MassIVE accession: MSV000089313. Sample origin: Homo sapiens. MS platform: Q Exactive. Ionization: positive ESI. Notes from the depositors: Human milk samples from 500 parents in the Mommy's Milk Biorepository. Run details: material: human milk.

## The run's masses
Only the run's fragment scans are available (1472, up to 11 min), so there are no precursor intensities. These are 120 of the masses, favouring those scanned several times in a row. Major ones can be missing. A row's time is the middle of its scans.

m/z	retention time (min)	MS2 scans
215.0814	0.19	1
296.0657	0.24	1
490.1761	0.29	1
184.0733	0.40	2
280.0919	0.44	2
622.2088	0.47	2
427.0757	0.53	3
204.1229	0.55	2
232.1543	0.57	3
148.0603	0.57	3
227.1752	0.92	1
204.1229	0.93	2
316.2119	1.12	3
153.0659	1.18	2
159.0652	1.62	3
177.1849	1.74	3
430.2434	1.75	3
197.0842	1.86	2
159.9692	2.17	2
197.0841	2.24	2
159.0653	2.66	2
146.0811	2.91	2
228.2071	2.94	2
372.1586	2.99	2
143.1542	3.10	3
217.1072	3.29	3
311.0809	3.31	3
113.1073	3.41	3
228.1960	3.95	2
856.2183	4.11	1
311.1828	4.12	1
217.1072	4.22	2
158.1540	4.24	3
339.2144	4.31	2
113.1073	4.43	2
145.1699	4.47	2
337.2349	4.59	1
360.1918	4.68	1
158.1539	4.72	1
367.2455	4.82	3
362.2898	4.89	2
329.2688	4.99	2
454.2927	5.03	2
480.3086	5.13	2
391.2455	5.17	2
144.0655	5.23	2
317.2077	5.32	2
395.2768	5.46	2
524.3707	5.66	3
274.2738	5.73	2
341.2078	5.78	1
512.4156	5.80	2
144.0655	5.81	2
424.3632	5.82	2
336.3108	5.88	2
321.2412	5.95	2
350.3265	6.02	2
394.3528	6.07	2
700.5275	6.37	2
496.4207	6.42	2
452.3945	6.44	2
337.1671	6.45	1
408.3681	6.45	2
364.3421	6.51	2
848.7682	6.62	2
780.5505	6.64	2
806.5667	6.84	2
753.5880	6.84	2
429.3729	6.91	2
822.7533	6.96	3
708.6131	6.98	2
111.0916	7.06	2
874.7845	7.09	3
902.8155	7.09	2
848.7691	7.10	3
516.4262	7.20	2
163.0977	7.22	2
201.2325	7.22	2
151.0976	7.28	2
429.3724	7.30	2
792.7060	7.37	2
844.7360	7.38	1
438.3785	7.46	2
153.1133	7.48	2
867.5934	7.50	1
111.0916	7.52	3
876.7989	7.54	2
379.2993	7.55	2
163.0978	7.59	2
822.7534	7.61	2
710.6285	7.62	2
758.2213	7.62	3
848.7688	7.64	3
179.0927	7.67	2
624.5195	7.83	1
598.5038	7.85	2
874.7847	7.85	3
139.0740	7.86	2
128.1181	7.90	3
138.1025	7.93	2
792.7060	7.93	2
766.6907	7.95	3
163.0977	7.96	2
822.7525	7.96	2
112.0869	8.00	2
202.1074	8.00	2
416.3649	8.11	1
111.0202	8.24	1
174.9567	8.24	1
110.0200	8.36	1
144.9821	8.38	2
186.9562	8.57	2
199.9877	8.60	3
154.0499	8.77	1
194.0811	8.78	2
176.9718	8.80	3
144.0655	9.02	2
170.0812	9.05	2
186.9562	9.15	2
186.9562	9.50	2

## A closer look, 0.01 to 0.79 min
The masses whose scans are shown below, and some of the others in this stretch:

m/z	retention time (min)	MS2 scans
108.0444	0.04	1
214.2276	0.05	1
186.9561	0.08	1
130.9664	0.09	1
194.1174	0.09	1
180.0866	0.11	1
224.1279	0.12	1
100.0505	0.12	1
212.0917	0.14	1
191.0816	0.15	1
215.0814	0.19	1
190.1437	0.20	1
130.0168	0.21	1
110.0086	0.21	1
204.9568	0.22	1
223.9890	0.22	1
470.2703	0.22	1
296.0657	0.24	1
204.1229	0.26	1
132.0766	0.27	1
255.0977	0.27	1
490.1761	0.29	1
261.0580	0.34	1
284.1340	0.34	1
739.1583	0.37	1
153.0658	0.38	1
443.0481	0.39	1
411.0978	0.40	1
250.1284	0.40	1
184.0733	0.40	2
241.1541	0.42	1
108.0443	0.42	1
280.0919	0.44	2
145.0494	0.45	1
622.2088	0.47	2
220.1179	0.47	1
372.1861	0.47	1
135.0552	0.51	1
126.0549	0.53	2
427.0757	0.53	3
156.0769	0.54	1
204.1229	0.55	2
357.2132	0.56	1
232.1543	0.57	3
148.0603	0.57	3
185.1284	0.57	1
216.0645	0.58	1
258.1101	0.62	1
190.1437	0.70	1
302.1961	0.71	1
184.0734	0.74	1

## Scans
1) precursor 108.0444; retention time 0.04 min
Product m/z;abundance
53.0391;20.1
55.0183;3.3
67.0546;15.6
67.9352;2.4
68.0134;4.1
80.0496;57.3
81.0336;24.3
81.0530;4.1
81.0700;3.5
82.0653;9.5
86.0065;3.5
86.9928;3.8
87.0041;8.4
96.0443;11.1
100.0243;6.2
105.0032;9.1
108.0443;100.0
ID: Ion formula C6H6NO+; adduct and structure open. Confidence 0.99.
Peaks: 53.0391 C4H5+ (C2HNO lost) | 55.0183 C3H3O+ (C3H3N lost) | 68.0134 C3H2NO+ (C3H4 lost) | 80.0496 C5H6N+ (CO lost) | 81.0336 C5H5O+ (HCN lost) | 108.0443 C6H6NO+ (precursor)
Structure candidates, most likely first: 18% 3-amino-4-hydroxycyclohexa-2,5-dien-1-one, NC1=CC(=O)C=CC1O as [M+H-H2O]+ | 5% Pyridine-3-carbaldehyde, O=Cc1cccnc1 as [M+H]+ | 77% something else

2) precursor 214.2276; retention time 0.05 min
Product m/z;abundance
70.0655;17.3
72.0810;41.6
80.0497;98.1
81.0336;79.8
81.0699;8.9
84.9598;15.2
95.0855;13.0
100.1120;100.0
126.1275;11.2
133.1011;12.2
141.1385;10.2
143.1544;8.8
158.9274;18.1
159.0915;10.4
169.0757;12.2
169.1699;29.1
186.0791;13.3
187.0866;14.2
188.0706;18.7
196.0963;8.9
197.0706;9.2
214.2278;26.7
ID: Best ion formula, uncertain: C12H28N3+. Confidence 0.53.
Peaks: 70.0655 C4H8N+ (C8H20N2 lost) | 72.0810 C4H10N+ (C8H18N2 lost) | 80.0497 C5H6N+ | 81.0699 C6H9+ | 95.0855 C7H11+ | 100.1120 C6H14N+ (C6H14N2 lost) | 126.1275 C8H16N+ (C4H12N2 lost) | 141.1385 C8H17N2+ (C4H11N lost) | 143.1544 C8H19N2+ (C4H9N lost) | 169.1699 C10H21N2+ (C2H7N lost) | 214.2278 C12H28N3+ (precursor)

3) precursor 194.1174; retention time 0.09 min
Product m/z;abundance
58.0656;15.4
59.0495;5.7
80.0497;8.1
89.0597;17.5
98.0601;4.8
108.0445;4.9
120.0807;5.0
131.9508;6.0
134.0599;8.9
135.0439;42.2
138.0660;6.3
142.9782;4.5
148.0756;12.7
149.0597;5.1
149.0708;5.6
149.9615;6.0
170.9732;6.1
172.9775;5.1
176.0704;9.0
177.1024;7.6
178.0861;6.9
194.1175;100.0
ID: Ion formula C11H16NO2+; adduct and structure open. Confidence 0.99.
Peaks: 58.0656 C3H8N+ (C8H8O2 lost) | 59.0495 C3H7O+ (C8H9NO lost) | 80.0497 C5H6N+ (C6H10O2 lost) | 98.0601 C5H8NO+ (C6H8O lost) | 108.0445 C6H6NO+ (C5H10O lost) | 120.0807 C8H10N+ (C3H6O2 lost) | 134.0599 C8H8NO+ (C3H8O lost) | 135.0439 C8H7O2+ (C3H9N lost) | 148.0756 C9H10NO+ (C2H6O lost) | 149.0597 C9H9O2+ (C2H7N lost) | 178.0861 C10H12NO2+ (CH4 lost) | 194.1175 C11H16NO2+ (precursor)
Structure candidates, most likely first: 21% (3-carboxyphenyl)methyl-trimethylazanium, C[N+](C)(C)Cc1cccc(C(=O)O)c1 as [M]+ | 15% (4-carboxyphenyl)methyl-trimethylazanium, C[N+](C)(C)Cc1ccc(C(=O)O)cc1 as [M]+ | 8% 1,3-Benzodioxolylbutanamine, CCC(N)Cc1ccc2c(c1)OCO2 as [M+H]+ | 3% C[N+](C)(C)Cc1ccc2c(c1)OCO2 as [M]+ (in silico) | 53% something else

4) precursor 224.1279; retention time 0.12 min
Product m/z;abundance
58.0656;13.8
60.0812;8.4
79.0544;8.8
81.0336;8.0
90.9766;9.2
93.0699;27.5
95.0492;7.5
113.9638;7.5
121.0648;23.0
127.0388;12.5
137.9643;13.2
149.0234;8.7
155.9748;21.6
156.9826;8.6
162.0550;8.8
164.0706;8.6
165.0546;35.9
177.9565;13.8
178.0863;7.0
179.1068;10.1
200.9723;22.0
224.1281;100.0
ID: Ion formula C12H18NO3+; adduct and structure open. Confidence 1.00.
Peaks: 58.0656 C3H8N+ (C9H10O3 lost) | 60.0812 C3H10N+ (C9H8O3 lost) | 79.0544 C6H7+ (C6H11NO3 lost) | 81.0336 C5H5O+ (C7H13NO2 lost) | 93.0699 C7H9+ (C5H9NO3 lost) | 95.0492 C6H7O+ (C6H11NO2 lost) | 121.0648 C8H9O+ (C4H9NO2 lost) | 127.0388 C6H7O3+ (C6H11N lost) | 162.0550 C9H8NO2+ | 164.0706 C9H10NO2+ (C3H8O lost) | 165.0546 C9H9O3+ (C3H9N lost) | 178.0863 C10H12NO2+ (C2H6O lost) | 179.1068 C11H15O2+ (CH3NO lost) | 224.1281 C12H18NO3+ (precursor)

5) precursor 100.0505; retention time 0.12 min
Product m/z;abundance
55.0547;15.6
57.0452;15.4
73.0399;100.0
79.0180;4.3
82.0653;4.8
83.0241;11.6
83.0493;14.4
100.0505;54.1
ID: Likely formula C3H5N3O ([M+H]+, ion C3H6N3O+). Confidence 0.98.
Peaks: 57.0452 C2H5N2+ (HNCO lost) | 73.0399 C2H5N2O+ (HCN lost) | 83.0241 C3H3N2O+ (NH3 lost) | 100.0505 C3H6N3O+ (precursor)
Structure candidates for C3H5N3O [M+H]+, most likely first: 13% cyanomethylurea, N#CCNC(N)=O | 7% 5-amino-1H-imidazol-4-ol, Nc1[nH]cnc1O | 6% N=C1OC(=N)C1N (in silico) | 5% 4-amino-1,3-dihydroimidazol-2-one, Nc1c[nH]c(=O)[nH]1 | 5% 2,5-dihydro-1H-1,3,5-triazin-6-one, O=C1NC=NCN1 | 64% something else

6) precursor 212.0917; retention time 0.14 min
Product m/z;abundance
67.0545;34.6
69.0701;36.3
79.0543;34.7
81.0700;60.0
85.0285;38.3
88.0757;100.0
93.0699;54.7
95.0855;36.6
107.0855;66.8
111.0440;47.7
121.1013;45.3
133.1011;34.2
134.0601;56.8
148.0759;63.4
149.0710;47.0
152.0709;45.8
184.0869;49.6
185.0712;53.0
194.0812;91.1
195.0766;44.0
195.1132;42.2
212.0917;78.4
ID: Likely formula C10H13NO4 ([M+H]+, ion C10H14NO4+). Confidence 0.82.
Peaks: 67.0545 C5H7+ (C5H7NO4 lost) | 69.0701 C5H9+ (C5H5NO4 lost) | 79.0543 C6H7+ (C4H7NO4 lost) | 81.0700 C6H9+ (C4H5NO4 lost) | 85.0285 C4H5O2+ (C6H9NO2 lost) | 88.0757 C4H10NO+ (C6H4O3 lost) | 93.0699 C7H9+ (C3H5NO4 lost) | 95.0855 C7H11+ (C3H3NO4 lost) | 107.0855 C8H11+ (C2H3NO4 lost) | 111.0440 C6H7O2+ (C4H7NO2 lost) | 121.1013 C9H13+ (CHNO4 lost) | 134.0601 C8H8NO+ (C2H6O3 lost) | 148.0759 C9H10NO+ (CH2O2 + H2O lost) | 152.0709 C8H10NO2+ (C2H4O2 lost) | 194.0812 C10H12NO3+ (H2O lost) | 212.0917 C10H14NO4+ (precursor)
Structure candidates for C10H13NO4 [M+H]+, most likely first: 9% 4-[2-formyl-5-(hydroxymethyl)pyrrol-1-yl]butanoic acid, O=Cc1ccc(CO)n1CCCC(=O)O | 4% 4-(1-hydroxybutyl)-2-nitrophenol, CCCC(O)c1ccc(O)c([N+](=O)[O-])c1 | 4% Farinomalein, CC(C)C1=CC(=O)N(CCC(=O)O)C1=O | 83% something else

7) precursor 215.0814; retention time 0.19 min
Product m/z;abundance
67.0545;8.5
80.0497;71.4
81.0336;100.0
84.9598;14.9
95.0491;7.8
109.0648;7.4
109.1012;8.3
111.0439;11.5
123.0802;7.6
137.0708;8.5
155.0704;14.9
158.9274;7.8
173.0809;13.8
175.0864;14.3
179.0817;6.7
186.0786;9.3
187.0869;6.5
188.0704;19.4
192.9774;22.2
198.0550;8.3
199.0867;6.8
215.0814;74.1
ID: Ion formula C12H11N2O2+; adduct and structure open. Confidence 0.98.
Peaks: 67.0545 C5H7+ (C7H4N2O2 lost) | 80.0497 C5H6N+ (C7H5NO2 lost) | 81.0336 C5H5O+ (C7H6N2O lost) | 95.0491 C6H7O+ (C6H4N2O lost) | 111.0439 C6H7O2+ (C6H4N2 lost) | 187.0869 C11H11N2O+ (CO lost) | 188.0704 C11H10NO2+ (HCN lost) | 198.0550 C12H8NO2+ (NH3 lost) | 215.0814 C12H11N2O2+ (precursor)

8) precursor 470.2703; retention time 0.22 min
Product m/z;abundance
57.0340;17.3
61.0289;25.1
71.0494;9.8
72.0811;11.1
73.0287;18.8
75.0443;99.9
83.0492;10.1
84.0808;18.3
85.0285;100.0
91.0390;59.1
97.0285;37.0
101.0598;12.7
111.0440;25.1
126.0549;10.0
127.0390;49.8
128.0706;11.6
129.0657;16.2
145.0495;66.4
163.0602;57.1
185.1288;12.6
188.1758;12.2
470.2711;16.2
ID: Small ions: 163.0602 C6H11O5+, 145.0495 C6H9O4+, 129.0657 C5H9N2O2+, 128.0706 C6H10NO2+, 127.0390 C6H7O3+, 126.0549 C6H8NO2+, 111.0440 C6H7O2+, 101.0598 C5H9O2+, 97.0285 C5H5O2+, 91.0390 C3H7O3+, 85.0285 C4H5O2+, 84.0808 C5H10N+, 83.0492 C5H7O+, 75.0443 C3H7O2+, 73.0287 C3H5O2+, 72.0811 C4H10N+, 71.0494 C4H7O+, 61.0289 C2H5O2+. Possible markers: 163.0602 (hexose oxonium), 84.0808 (lysine or pipecolate immonium).

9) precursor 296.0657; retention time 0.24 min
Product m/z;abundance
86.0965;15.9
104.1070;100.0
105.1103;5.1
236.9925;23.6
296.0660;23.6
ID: Glycero-3-phosphocholine, C[N+](C)(C)CCOP(=O)([O-])OCC(O)CO; C8H20NO6P, [M+K]+. No standard was run. Confidence 0.95. Likely class: Glycerophospholipids.
Peaks: 86.0965 C5H12N+ | 104.1070 C5H14NO+ choline | 236.9925 C5H11KO6P+ (piece *CCOP(=O)([O-])OCC(O)CO) | 296.0660 C8H20KNO6P+ (precursor)
Structure candidates for C8H20NO6P [M+K]+, most likely first: 95% Glycero-3-phosphocholine, C[N+](C)(C)CCOP(=O)([O-])OCC(O)CO | 5% something else

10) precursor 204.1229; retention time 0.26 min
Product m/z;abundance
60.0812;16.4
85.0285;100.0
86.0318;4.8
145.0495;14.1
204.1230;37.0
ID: C9H18NO4, seen as [M]+. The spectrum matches Acetylcarnitine, C[N+](C)(C)CC(CC(=O)O)OC(C)=O (MSI level 2). Shorthand CAR 2:0.
Peaks: 60.0812 C3H10N+ protonated trimethylamine | 85.0285 C4H5O2+ acylcarnitine marker | 145.0495 C6H9O4+ (piece *CC(CC(=O)O)OC(C)=O) | 204.1230 C9H18NO4+ (precursor)

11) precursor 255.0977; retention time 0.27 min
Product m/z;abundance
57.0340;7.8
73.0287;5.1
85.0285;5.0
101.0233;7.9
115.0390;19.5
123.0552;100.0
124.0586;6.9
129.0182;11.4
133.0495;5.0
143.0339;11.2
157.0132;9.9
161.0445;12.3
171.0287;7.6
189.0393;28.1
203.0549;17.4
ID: Tentatively Nicotinamide riboside, NC(=O)c1ccc[n+](C2OC(CO)C(O)C2O)c1 (C11H15N2O5, [M]+). Confidence 0.63.
Peaks: 57.0340 C3H5O+ (C8H10N2O4 lost) | 73.0287 C3H5O2+ (C8H10N2O3 lost) | 85.0285 C4H5O2+ (C7H10N2O3 lost) | 101.0233 C4H5O3+ (C7H10N2O2 lost) | 115.0390 C5H7O3+ (C6H8N2O2 lost) | 123.0552 C6H7N2O+ (C5H8O4 lost) | 129.0182 C5H5O4+ (C6H10N2O lost) | 133.0495 C5H9O4+ (C6H6N2O lost) | 143.0339 C6H7O4+ (C5H8N2O lost) | 157.0132 C6H5O5+ (C5H10N2 lost) | 161.0445 C6H9O5+ (C5H6N2 lost) | 171.0287 C7H7O5+ (C4H8N2 lost)
Structure candidates for C11H15N2O5 [M]+, most likely first: 63% Nicotinamide riboside, NC(=O)c1ccc[n+](C2OC(CO)C(O)C2O)c1 | 3% NC(=O)c1ccc[n+](C2(CO)OCC(O)C2O)c1 | 34% something else

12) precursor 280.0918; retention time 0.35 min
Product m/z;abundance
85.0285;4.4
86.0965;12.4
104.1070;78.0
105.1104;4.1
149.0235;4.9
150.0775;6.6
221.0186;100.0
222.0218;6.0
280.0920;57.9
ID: Glycero-3-phosphocholine, C[N+](C)(C)CCOP(=O)([O-])OCC(O)CO; C8H20NO6P, [M+Na]+. No standard was run. Confidence 0.97.
Peaks: 85.0285 C4H5O2+ | 86.0965 C5H12N+ (C3H8NaO6P lost) | 104.1070 C5H14NO+ choline | 221.0186 C5H11NaO6P+ (piece *CCOP(=O)([O-])OCC(O)CO) | 280.0920 C8H20NNaO6P+ (precursor)
Structure candidates for C8H20NO6P [M+Na]+, most likely first: 97% Glycero-3-phosphocholine, C[N+](C)(C)CCOP(=O)([O-])OCC(O)CO | 3% something else

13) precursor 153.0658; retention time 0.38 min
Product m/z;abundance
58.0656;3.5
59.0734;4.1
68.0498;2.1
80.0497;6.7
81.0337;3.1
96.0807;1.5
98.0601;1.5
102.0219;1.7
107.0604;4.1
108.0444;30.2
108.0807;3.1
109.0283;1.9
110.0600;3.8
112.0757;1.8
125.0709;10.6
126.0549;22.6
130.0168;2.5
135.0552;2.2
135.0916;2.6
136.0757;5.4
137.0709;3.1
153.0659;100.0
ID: Likely formula C7H8N2O2 ([M+H]+, ion C7H9N2O2+). Confidence 0.85.
Peaks: 68.0498 C4H6N+ (C3H3NO2 lost) | 80.0497 C5H6N+ (C2H3NO2 lost) | 81.0337 C5H5O+ (C2H4N2O lost) | 98.0601 C5H8NO+ (C2HNO lost) | 107.0604 C6H7N2+ (CH2O2 lost) | 108.0444 C6H6NO+ (CH3NO lost) | 109.0283 C6H5O2+ (CH4N2 lost) | 110.0600 C6H8NO+ (HNCO lost) | 125.0709 C6H9N2O+ (CO lost) | 126.0549 C6H8NO2+ (HCN lost) | 135.0552 C7H7N2O+ (H2O lost) | 153.0659 C7H9N2O2+ (precursor)

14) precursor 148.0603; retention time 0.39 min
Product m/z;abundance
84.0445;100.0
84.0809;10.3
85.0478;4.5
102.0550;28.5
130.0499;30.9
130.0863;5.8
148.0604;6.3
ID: C5H9NO4, seen as [M+H]+. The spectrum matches glutamic acid, C(=O)(O)CCC(N)C(=O)O (MSI level 2).
Peaks: 84.0445 C4H6NO+ (CH2O2 + H2O lost) | 102.0550 C4H8NO2+ (CH2O2 lost) | 130.0499 C5H8NO3+ (H2O lost) | 148.0604 C5H10NO4+ (precursor)

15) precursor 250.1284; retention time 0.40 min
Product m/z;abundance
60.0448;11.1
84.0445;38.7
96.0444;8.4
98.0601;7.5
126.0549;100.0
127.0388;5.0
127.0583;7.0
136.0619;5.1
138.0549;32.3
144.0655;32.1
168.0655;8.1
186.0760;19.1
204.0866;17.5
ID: [M+H]+ of C10H19NO6, probably CCOC1OC(CO)C(O)C(O)C1NC(C)=O. Confidence 0.70.
Peaks: 60.0448 C2H6NO+ (C8H14O5 lost) | 84.0445 C4H6NO+ (C6H14O5 lost) | 96.0444 C5H6NO+ | 98.0601 C5H8NO+ (C5H12O5 lost) | 126.0549 C6H8NO2+ | 127.0388 C6H7O3+ | 138.0549 C7H8NO2+ | 144.0655 C6H10NO3+ (C4H10O3 lost) | 168.0655 C8H10NO3+ | 186.0760 C8H12NO4+ | 204.0866 C8H14NO5+ HexNAc oxonium
Structure candidates for C10H19NO6 [M+H]+, most likely first: 70% CCOC1OC(CO)C(O)C(O)C1NC(C)=O | 30% something else

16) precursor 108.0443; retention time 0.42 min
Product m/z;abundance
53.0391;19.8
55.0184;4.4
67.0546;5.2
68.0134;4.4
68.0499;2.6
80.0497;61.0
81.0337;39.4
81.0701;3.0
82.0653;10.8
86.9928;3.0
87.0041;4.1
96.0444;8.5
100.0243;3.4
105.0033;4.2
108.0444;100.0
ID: Ion formula C6H6NO+; adduct and structure open. Confidence 0.99.
Peaks: 53.0391 C4H5+ (C2HNO lost) | 55.0184 C3H3O+ (C3H3N lost) | 68.0134 C3H2NO+ (C3H4 lost) | 80.0497 C5H6N+ (CO lost) | 81.0337 C5H5O+ (HCN lost) | 108.0444 C6H6NO+ (precursor)
Structure candidates, most likely first: 9% 3-amino-4-hydroxycyclohexa-2,5-dien-1-one, NC1=CC(=O)C=CC1O as [M+H-H2O]+ | 5% Pyridine-3-carbaldehyde, O=Cc1cccnc1 as [M+H]+ | 86% something else

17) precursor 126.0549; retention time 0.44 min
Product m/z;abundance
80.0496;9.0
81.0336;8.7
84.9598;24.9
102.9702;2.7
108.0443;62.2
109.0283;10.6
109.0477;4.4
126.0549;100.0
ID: Likely formula C6H7NO2 ([M+H]+, ion C6H8NO2+). Confidence 0.96.
Peaks: 80.0496 C5H6N+ (CH2O2 lost) | 81.0336 C5H5O+ (CH3NO lost) | 108.0443 C6H6NO+ (H2O lost) | 109.0283 C6H5O2+ (NH3 lost) | 126.0549 C6H8NO2+ (precursor)
Structure candidates for C6H7NO2 [M+H]+, most likely first: 6% 4-aminobenzene-1,3-diol, Nc1ccc(O)cc1O | 6% 4-Aminocatechol, Nc1ccc(O)c(O)c1 | 6% 3-aminobenzene-1,2-diol, Nc1cccc(O)c1O | 5% 2-aminobenzene-1,3-diol, Nc1c(O)cccc1O | 4% aminohydroquinone, Nc1cc(O)ccc1O | 73% something else

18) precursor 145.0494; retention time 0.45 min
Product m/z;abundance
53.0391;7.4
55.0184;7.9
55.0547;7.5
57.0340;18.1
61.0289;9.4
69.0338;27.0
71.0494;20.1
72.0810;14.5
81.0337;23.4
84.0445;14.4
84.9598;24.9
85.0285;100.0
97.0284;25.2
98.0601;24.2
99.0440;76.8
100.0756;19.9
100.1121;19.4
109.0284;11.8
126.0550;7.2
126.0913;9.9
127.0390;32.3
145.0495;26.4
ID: Ion formula C6H9O4+; adduct and structure open. Confidence 1.00.
Peaks: 53.0391 C4H5+ (C2H4O4 lost) | 55.0184 C3H3O+ (C3H6O3 lost) | 55.0547 C4H7+ (C2H2O4 lost) | 57.0340 C3H5O+ (C3H4O3 lost) | 61.0289 C2H5O2+ (C4H4O2 lost) | 69.0338 C4H5O+ (C2H4O3 lost) | 71.0494 C4H7O+ (C2H2O3 lost) | 81.0337 C5H5O+ (CH2O2 + H2O lost) | 85.0285 C4H5O2+ (C2H4O2 lost) | 97.0284 C5H5O2+ (CH4O2 lost) | 99.0440 C5H7O2+ (CH2O2 lost) | 109.0284 C6H5O2+ (2 H2O lost) | 127.0390 C6H7O3+ (H2O lost) | 145.0495 C6H9O4+ (precursor)

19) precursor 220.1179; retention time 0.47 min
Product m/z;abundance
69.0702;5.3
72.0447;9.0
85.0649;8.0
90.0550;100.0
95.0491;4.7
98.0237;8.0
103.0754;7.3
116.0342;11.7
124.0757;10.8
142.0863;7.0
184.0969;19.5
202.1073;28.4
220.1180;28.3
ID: C9H17NO5, seen as [M+H]+. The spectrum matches pantothenic acid, C(C)(C)(CO)C(O)C(=O)NCCC(=O)O (MSI level 2).
Peaks: 69.0702 C5H9+ (C4H9NO5 lost) | 72.0447 C3H6NO+ (C6H12O4 lost) | 85.0649 C5H9O+ (C4H9NO4 lost) | 90.0550 C3H8NO2+ (C6H10O3 lost) | 95.0491 C6H7O+ | 98.0237 C4H4NO2+ | 103.0754 C5H11O2+ (piece *C(O)C(C)(C)CO) | 116.0342 C4H6NO3+ (piece *C(=O)NCCC(=O)O) | 124.0757 C7H10NO+ | 142.0863 C7H12NO2+ (C2H6O3 lost) | 184.0969 C9H14NO3+ (2 H2O lost) | 202.1073 C9H16NO4+ (H2O lost) | 220.1180 C9H18NO5+ (precursor)

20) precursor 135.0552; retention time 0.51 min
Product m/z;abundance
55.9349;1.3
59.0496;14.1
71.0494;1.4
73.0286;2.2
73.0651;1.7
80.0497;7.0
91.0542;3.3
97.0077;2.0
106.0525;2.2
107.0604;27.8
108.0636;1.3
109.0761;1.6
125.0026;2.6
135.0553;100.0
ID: Ion formula C7H7N2O+; adduct and structure open. Confidence 1.00.
Peaks: 80.0497 C5H6N+ (C2HNO lost) | 107.0604 C6H7N2+ (CO lost) | 135.0553 C7H7N2O+ (precursor)

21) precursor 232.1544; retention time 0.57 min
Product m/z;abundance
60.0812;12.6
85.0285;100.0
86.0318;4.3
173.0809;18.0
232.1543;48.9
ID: [M+H]+ of CAR 4:0, C11H21NO4; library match, given at the level the spectrum supports.
Peaks: 60.0812 C3H10N+ (C8H12O4 lost) | 85.0285 C4H5O2+ (C7H17NO2 lost) | 173.0809 C8H13O4+ (C3H9N lost) | 232.1543 C11H22NO4+ (precursor)

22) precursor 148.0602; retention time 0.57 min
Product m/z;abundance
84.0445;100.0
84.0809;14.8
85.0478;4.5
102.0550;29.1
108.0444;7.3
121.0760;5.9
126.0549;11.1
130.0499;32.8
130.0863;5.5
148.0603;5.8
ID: glutamic acid, NC(CCC(=O)O)C(=O)O; C5H9NO4, [M+H]+. No standard was run. Confidence 0.90. Likely class: Carboxylic acids and derivatives.
Peaks: 84.0445 C4H6NO+ (CH2O2 + H2O lost) | 102.0550 C4H8NO2+ (CH2O2 lost) | 130.0499 C5H8NO3+ (H2O lost) | 148.0603 C5H10NO4+ (precursor)
Structure candidates for C5H9NO4 [M+H]+, most likely first: 90% glutamic acid, NC(CCC(=O)O)C(=O)O | 10% something else

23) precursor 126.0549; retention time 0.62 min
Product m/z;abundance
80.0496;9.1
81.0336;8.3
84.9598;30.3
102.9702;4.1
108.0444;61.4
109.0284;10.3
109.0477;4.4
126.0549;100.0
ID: Likely formula C6H7NO2 ([M+H]+, ion C6H8NO2+). Confidence 0.96.
Peaks: 80.0496 C5H6N+ (CH2O2 lost) | 81.0336 C5H5O+ (CH3NO lost) | 108.0444 C6H6NO+ (H2O lost) | 109.0284 C6H5O2+ (NH3 lost) | 126.0549 C6H8NO2+ (precursor)
Structure candidates for C6H7NO2 [M+H]+, most likely first: 11% 4-aminobenzene-1,3-diol, Nc1ccc(O)cc1O | 11% 4-Aminocatechol, Nc1ccc(O)c(O)c1 | 7% 3-aminobenzene-1,2-diol, Nc1cccc(O)c1O | 5% 2-aminobenzene-1,3-diol, Nc1c(O)cccc1O | 4% aminohydroquinone, Nc1cc(O)ccc1O | 62% something else

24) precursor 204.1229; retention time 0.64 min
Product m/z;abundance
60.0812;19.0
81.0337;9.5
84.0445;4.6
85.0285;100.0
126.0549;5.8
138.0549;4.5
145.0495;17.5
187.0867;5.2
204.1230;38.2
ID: Ion formula C9H18NO4+; adduct and structure open. Confidence 1.00.
Peaks: 60.0812 C3H10N+ (C6H8O4 lost) | 81.0337 C5H5O+ | 84.0445 C4H6NO+ (C5H12O3 lost) | 85.0285 C4H5O2+ (C5H13NO2 lost) | 126.0549 C6H8NO2+ | 138.0549 C7H8NO2+ | 145.0495 C6H9O4+ (C3H9N lost) | 204.1230 C9H18NO4+ (precursor)

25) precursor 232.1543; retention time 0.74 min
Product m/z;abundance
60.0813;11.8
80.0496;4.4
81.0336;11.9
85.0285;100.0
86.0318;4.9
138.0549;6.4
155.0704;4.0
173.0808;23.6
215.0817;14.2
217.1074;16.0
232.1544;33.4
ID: Fragments are those of a acylcarnitine. Mass fits CAR 4:0, C11H21NO4, as [M+H]+.
Peaks: 60.0813 C3H10N+ (C8H12O4 lost) | 80.0496 C5H6N+ | 81.0336 C5H5O+ | 85.0285 C4H5O2+ (C7H17NO2 lost) | 155.0704 C8H11O3+ | 173.0808 C8H13O4+ (C3H9N lost) | 232.1544 C11H22NO4+ (precursor)

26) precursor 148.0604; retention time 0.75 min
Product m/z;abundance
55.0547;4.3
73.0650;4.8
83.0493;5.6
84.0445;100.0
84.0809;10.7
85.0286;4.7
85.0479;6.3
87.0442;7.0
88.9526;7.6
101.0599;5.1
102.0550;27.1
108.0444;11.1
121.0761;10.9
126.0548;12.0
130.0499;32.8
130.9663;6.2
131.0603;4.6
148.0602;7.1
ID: glutamic acid, NC(CCC(=O)O)C(=O)O; C5H9NO4, [M+H]+. No standard was run. Confidence 0.91. Likely class: Carboxylic acids and derivatives.
Peaks: 55.0547 C4H7+ (CH3NO4 lost) | 73.0650 C4H9O+ (CHNO3 lost) | 84.0445 C4H6NO+ (CH2O2 + H2O lost) | 85.0286 C4H5O2+ (CH5NO2 lost) | 87.0442 C4H7O2+ (CH3NO2 lost) | 102.0550 C4H8NO2+ (CH2O2 lost) | 130.0499 C5H8NO3+ (H2O lost) | 148.0602 C5H10NO4+ (precursor)
Structure candidates for C5H9NO4 [M+H]+, most likely first: 91% glutamic acid, NC(CCC(=O)O)C(=O)O | 9% something else

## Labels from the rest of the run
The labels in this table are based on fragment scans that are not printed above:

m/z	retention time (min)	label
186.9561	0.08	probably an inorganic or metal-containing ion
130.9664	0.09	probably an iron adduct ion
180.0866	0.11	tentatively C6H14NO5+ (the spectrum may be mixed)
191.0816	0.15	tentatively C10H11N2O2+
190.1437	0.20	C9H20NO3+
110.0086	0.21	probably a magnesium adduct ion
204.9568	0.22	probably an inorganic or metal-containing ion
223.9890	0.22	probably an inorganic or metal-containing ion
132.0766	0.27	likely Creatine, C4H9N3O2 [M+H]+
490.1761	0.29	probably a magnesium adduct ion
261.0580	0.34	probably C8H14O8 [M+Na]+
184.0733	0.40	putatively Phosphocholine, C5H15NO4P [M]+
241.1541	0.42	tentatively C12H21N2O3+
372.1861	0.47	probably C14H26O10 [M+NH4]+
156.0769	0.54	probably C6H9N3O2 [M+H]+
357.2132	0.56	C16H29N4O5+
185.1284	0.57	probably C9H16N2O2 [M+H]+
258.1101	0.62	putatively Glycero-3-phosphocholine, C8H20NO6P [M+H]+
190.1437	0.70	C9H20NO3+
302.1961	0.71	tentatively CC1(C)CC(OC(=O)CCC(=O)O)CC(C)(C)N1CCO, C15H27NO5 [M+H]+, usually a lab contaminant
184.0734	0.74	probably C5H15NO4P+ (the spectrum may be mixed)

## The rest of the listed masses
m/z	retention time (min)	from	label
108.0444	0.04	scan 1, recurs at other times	C6H6NO+ (perhaps background, or a peak's tail)
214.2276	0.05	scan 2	tentatively C12H28N3+
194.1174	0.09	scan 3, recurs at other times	C11H16NO2+ (perhaps background, or a peak's tail)
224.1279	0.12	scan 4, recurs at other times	C12H18NO3+ (perhaps background, or a peak's tail)
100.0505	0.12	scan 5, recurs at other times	probably C3H5N3O [M+H]+ (perhaps background, or a peak's tail)
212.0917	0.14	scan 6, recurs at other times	probably C10H13NO4 [M+H]+ (perhaps background, or a peak's tail)
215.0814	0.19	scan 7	C12H11N2O2+
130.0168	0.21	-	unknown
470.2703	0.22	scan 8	unknown
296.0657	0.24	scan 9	Glycero-3-phosphocholine, C8H20NO6P [M+K]+
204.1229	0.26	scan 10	putatively Acetylcarnitine, C9H18NO4 [M]+
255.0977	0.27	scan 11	tentatively Nicotinamide riboside, C11H15N2O5 [M]+
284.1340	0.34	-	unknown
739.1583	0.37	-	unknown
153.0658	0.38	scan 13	probably C7H8N2O2 [M+H]+
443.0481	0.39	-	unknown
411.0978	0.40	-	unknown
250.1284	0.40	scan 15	likely CCOC1OC(CO)C(O)C(O)C1NC(C)=O, C10H19NO6 [M+H]+
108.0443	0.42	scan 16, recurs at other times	C6H6NO+ (perhaps background, or a peak's tail)
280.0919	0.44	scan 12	Glycero-3-phosphocholine, C8H20NO6P [M+Na]+
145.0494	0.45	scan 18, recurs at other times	C6H9O4+ (perhaps background, or a peak's tail)
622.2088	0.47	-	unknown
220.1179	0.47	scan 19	putatively pantothenic acid, C9H17NO5 [M+H]+
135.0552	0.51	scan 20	C7H7N2O+
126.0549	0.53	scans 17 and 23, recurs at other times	probably C6H7NO2 [M+H]+ (perhaps background, or a peak's tail)
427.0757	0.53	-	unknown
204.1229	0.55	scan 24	C9H18NO4+
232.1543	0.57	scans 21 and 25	putatively CAR 4:0, C11H21NO4 [M+H]+
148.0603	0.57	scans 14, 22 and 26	putatively glutamic acid, C5H9NO4 [M+H]+
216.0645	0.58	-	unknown